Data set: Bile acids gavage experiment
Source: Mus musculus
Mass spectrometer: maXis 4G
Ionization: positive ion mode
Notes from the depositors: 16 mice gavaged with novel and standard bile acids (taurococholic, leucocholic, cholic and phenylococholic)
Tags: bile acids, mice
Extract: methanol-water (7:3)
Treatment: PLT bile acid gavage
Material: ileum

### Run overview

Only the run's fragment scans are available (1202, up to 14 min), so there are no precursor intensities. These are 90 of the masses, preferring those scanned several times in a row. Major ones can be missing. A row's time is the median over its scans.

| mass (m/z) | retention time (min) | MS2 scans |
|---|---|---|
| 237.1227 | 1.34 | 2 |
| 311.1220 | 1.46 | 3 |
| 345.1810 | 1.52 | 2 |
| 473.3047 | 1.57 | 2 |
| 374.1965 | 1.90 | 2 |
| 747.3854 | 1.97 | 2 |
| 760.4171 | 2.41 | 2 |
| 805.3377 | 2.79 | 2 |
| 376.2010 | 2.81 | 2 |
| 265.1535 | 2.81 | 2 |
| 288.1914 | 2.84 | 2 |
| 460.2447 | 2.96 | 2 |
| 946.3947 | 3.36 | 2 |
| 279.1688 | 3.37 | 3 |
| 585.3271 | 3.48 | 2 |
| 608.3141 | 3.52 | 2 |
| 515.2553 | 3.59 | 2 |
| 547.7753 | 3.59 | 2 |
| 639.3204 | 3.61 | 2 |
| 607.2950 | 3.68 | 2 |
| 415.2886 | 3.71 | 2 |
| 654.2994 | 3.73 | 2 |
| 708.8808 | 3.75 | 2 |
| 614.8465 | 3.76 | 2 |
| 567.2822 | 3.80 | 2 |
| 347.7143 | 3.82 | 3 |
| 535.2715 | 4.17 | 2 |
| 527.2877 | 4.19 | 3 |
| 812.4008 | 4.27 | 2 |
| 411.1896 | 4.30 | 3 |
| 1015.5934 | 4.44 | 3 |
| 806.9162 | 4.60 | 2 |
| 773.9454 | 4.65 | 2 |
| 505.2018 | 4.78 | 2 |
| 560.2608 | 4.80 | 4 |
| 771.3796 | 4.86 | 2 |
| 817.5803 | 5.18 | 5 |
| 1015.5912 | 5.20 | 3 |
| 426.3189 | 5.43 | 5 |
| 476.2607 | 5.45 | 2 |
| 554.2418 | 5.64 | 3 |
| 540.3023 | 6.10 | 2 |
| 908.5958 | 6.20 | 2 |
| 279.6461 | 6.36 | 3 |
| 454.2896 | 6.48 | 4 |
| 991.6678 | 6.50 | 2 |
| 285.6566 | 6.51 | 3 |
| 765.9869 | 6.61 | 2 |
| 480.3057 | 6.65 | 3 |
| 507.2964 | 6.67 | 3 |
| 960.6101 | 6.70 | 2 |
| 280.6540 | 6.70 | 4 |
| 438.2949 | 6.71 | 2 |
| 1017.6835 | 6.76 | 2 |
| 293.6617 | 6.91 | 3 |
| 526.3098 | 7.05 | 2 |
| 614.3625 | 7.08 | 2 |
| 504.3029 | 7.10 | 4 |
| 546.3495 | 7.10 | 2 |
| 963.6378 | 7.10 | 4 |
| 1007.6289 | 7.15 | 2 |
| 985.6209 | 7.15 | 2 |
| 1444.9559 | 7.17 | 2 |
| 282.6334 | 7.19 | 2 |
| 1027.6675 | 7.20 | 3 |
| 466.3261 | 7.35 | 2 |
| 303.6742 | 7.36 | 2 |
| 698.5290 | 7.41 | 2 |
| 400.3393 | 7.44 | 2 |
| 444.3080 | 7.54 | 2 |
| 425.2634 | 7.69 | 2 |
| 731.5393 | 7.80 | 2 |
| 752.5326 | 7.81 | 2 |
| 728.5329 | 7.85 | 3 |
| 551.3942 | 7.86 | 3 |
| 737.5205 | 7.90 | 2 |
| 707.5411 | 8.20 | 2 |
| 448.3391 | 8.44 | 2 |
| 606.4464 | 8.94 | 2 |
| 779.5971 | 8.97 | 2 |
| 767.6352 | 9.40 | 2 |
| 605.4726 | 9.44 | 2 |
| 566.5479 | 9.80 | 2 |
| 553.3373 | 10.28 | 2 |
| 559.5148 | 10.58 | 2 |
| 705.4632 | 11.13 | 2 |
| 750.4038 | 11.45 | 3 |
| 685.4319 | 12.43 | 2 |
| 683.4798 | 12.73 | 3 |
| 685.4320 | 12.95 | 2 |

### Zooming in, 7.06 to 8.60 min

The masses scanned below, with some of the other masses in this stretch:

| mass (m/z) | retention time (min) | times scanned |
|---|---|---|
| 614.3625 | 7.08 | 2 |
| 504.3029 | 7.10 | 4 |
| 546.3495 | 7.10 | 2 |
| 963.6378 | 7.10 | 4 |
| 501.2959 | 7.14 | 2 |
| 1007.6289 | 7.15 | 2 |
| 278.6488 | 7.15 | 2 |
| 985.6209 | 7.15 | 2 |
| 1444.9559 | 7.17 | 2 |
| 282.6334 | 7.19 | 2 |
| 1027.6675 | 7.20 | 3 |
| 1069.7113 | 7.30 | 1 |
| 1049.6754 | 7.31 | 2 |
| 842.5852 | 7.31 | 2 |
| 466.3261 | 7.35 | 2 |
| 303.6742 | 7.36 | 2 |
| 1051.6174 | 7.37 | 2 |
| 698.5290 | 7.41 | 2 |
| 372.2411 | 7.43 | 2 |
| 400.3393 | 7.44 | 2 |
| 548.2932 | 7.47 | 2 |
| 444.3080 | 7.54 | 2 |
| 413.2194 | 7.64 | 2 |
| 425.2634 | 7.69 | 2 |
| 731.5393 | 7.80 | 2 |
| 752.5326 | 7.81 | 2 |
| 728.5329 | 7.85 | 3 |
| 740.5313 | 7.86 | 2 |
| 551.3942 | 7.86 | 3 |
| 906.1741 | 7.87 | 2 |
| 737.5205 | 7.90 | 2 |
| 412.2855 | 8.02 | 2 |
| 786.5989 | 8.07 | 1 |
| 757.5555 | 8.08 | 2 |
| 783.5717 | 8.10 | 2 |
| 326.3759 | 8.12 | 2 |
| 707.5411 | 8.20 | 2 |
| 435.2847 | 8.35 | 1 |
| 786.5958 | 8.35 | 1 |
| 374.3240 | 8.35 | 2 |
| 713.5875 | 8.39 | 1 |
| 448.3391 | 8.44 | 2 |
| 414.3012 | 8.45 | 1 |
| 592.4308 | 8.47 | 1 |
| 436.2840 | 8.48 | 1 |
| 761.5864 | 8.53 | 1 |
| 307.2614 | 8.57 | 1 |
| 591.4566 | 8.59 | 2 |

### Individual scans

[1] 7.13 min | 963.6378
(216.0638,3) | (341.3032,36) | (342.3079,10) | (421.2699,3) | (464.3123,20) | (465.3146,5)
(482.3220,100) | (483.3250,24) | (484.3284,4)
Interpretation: Composition C46H97N2O14P2+; not identified further. Estimated probability 0.95. Likely class: Glycerophospholipids.

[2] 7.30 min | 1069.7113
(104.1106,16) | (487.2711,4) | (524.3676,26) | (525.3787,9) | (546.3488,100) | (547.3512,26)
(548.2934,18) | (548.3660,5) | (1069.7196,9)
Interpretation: Tentative composition C52H108N2NaO14P2+. Much of the strong signal is not assigned to this ion.

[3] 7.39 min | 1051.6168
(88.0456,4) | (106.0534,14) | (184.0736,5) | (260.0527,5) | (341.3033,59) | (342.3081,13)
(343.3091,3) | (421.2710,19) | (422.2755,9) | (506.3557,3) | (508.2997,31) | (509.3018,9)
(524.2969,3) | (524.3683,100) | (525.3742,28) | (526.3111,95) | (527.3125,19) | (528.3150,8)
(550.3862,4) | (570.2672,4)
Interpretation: Tentative composition C48H97N2O18P2+. Much of the strong signal is not assigned to this ion.

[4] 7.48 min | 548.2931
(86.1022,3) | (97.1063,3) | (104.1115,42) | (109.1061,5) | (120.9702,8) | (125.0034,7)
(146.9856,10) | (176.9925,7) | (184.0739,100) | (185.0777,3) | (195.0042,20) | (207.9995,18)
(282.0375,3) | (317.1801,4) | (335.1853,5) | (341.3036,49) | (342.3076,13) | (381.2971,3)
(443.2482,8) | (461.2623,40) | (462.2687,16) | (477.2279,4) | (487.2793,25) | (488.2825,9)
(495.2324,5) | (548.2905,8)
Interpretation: Composition C24H48NNaO9P+; not identified further. Estimated probability 0.93. Likely class: Glycerophospholipids.
Peak assignments:
  146.9856: C4H4O4P+
  176.9925: C3H7NaO5P+
  195.0042: C3H9NaO6P+
  207.9995: C3H8NNaO6P+
  487.2793: C23H45NaO7P+

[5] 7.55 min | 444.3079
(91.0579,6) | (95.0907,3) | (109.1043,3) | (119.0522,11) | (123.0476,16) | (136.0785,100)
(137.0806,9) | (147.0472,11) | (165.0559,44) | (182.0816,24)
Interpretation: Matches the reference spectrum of FA 18:2 amide of tyrosine: C27H41NO4, ion [M+H]+. The chain is known only by its carbons and double bonds. Class: N-acyl amide.
Peak assignments:
  165.0559: C9H9O3+
  182.0816: C9H12NO3+

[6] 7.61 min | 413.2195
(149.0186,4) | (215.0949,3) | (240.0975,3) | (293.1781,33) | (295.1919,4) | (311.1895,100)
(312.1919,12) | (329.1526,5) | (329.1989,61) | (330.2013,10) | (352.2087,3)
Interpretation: Formula candidates: C19H33N4O4S+, score 0.09.

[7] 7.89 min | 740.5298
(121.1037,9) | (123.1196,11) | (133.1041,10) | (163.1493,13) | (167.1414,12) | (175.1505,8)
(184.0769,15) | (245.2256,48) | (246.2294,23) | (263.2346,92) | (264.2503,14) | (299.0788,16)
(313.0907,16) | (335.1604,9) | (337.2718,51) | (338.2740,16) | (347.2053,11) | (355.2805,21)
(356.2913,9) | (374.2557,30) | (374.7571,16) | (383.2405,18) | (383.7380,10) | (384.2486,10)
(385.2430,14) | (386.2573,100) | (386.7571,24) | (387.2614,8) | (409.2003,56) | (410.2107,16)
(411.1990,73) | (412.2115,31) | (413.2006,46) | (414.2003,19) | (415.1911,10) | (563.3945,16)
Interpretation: By mass alone: 163.1493 C12H19+.

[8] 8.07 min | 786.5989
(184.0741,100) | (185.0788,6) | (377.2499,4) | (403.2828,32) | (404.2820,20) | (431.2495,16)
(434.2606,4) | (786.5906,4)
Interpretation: Level 3: PC 36:2 | C44H84NO8P | [M+H]+. Sum composition; the individual chains are not resolved.
Peak assignments:
  184.0741: C5H15NO4P+
  404.2820: C24H38NO4+

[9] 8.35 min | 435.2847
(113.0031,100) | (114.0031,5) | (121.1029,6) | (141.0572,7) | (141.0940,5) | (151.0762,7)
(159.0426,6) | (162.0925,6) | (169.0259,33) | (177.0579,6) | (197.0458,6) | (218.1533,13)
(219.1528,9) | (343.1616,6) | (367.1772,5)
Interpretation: Tentative composition C22H44O6P+. Much of the strong signal is not assigned to this ion.

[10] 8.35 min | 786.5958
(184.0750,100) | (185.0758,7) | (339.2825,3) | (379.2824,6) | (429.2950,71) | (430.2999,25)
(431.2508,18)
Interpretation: PC 36:2, C44H84NO8P, [M+H]+; phosphatidylcholine by its class-specific fragments.
Peak assignments:
  184.0750: C5H15NO4P+

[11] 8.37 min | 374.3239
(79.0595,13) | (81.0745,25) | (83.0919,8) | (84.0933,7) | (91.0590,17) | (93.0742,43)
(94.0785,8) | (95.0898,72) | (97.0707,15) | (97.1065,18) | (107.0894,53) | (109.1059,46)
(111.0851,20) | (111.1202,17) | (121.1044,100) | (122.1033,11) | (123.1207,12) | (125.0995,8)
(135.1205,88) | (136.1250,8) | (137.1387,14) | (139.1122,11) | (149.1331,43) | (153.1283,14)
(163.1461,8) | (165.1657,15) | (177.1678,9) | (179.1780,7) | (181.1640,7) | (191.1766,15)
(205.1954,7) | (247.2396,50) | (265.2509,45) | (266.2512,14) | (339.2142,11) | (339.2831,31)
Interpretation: Composition C21H44NO4+; not identified further. Much of the strong signal is not assigned to this ion.

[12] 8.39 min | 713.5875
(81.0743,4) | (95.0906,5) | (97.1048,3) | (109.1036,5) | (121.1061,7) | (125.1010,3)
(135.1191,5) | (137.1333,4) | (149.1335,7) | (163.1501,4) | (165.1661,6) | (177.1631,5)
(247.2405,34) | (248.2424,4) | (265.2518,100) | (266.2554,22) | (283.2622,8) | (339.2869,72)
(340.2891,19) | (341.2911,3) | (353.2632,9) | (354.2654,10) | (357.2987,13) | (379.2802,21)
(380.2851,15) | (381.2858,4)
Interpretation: Composition C42H81O8+; not identified further. A better scan would help confirm this.

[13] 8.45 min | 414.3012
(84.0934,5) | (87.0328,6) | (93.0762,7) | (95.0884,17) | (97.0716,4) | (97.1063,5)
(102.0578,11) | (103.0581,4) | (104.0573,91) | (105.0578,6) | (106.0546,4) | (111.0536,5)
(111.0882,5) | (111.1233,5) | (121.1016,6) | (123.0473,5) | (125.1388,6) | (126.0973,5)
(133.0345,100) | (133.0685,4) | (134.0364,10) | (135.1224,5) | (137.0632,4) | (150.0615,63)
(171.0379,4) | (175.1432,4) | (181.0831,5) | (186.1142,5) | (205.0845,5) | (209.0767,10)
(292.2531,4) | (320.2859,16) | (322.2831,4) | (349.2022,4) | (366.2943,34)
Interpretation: Composition C23H44NO3S+; not identified further. A better scan would help confirm this. Much of the strong signal is not assigned to this ion.

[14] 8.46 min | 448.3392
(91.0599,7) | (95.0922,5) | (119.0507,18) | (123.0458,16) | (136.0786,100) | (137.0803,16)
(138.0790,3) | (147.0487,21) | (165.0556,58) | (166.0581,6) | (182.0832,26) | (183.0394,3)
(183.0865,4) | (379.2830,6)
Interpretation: C27H45NO4, [M+H]+, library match (level 2). SMILES CCCCCCCCCCCCCCCCCC(=O)NC(Cc1ccc(O)cc1)C(=O)O Branching and double-bond position are not determined by this spectrum.
Peak assignments:
  165.0556: C9H9O3+

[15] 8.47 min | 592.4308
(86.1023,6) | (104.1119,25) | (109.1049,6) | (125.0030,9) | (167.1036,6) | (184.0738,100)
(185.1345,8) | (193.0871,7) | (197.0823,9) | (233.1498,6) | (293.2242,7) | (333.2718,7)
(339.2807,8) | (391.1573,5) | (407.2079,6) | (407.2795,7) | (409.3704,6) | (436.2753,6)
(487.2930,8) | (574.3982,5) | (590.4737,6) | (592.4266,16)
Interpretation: Probably PC O-23:1, C31H62NO7P, as [M+H]+. Estimated probability 0.73.
Peak assignments:
  184.0738: C5H15NO4P+
  193.0871: C11H13O3+
  197.0823: C10H13O4+
  293.2242: C15H34O3P+
  409.3704: C26H49O3+

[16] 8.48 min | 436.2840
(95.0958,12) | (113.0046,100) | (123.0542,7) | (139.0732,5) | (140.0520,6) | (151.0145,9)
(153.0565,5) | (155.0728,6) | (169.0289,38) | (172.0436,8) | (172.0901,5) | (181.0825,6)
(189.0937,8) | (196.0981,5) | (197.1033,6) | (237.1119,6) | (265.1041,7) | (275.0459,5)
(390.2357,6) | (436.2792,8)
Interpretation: Likely formula C23H43NO3S ([M+Na]+, ion C23H43NNaO3S+). This ion alone may not settle the call. Estimated probability 0.78.
Peak assignments:
  113.0046: C3H6NaOS+
  139.0732: C6H12NaO2+
  140.0520: C5H11NNaS+
  172.0436: C7H10NO2S+
  196.0981: C10H14NO3+

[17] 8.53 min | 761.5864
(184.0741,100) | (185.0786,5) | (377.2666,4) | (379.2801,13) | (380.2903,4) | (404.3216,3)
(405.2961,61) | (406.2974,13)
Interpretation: A weak lead: PC 34:1, C42H82NO8P, [M+H]+. What was isolated is the M+1 isotope of that ion. Estimated probability 0.56.

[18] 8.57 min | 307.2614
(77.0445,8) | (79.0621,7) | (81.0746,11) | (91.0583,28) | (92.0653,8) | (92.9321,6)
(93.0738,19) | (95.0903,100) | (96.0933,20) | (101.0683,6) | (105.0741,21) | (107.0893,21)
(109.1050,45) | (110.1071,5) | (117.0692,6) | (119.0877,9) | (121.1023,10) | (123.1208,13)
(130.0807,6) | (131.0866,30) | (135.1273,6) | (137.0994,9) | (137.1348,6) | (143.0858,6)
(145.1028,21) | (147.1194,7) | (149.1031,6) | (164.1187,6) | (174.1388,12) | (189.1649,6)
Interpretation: Composition C20H35O2+; not identified further. Much of the strong signal is not assigned to this ion.

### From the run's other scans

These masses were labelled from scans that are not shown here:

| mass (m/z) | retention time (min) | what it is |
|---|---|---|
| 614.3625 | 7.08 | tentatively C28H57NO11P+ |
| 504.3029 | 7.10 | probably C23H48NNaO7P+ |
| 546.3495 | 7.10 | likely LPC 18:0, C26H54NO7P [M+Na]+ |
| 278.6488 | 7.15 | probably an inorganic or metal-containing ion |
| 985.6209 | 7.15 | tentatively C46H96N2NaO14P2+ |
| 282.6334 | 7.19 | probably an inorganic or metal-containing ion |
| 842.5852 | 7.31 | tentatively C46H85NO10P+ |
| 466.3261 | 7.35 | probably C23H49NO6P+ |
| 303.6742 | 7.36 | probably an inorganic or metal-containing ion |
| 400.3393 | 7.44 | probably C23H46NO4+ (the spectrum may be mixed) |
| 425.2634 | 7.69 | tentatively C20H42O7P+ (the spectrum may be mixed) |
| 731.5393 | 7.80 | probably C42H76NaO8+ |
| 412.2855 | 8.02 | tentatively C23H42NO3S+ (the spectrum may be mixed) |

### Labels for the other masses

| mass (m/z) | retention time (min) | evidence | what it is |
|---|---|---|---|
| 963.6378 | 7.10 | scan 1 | C46H97N2O14P2+ |
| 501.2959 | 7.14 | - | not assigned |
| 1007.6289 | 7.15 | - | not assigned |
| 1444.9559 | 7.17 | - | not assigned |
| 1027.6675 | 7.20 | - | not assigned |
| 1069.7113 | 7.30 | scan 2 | tentatively C52H108N2NaO14P2+ (the spectrum may be mixed) |
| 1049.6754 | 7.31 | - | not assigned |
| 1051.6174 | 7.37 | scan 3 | tentatively C48H97N2O18P2+ (the spectrum may be mixed) |
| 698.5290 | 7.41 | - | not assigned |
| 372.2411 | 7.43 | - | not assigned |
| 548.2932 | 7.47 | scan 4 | C24H48NNaO9P+ |
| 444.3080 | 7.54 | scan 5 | putatively FA 18:2 amide of tyrosine, C27H41NO4 [M+H]+ |
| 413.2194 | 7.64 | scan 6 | not assigned |
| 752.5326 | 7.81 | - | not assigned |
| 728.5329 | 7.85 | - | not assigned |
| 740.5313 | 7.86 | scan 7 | not assigned |
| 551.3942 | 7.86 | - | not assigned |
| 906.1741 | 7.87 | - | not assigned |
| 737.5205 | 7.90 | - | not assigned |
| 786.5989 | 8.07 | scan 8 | PC 36:2, C44H84NO8P [M+H]+ |
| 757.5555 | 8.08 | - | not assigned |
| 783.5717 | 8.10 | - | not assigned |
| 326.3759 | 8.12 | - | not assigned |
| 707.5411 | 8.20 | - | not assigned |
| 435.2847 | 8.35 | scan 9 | tentatively C22H44O6P+ (the spectrum may be mixed) |
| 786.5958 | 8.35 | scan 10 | PC 36:2, C44H84NO8P [M+H]+ |
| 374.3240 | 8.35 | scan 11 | probably C21H44NO4+ (the spectrum may be mixed) |
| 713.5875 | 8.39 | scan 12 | probably C42H81O8+ |
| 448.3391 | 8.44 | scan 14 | putatively CCCCCCCCCCCCCCCCCC(=O)NC(Cc1ccc(O)cc1)C(=O)O or an isomer, C27H45NO4 [M+H]+ |
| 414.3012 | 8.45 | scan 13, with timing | probably [M+H]+ of the molecule that gives 436.2840 (C23H43NO3S) |
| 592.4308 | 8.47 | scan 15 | likely PC O-23:1, C31H62NO7P [M+H]+ |
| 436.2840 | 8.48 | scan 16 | probably C23H43NO3S [M+Na]+ |
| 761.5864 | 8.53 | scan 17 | perhaps an isotope peak of C42H83NO8P+ |
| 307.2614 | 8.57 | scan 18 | probably C20H35O2+ (the spectrum may be mixed) |
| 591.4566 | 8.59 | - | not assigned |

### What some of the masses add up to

- At 8.48 min, 2 masses probably come from one molecule, C23H43NO3S: 436.2840 [M+Na]+ and 414.3012 [M+H]+.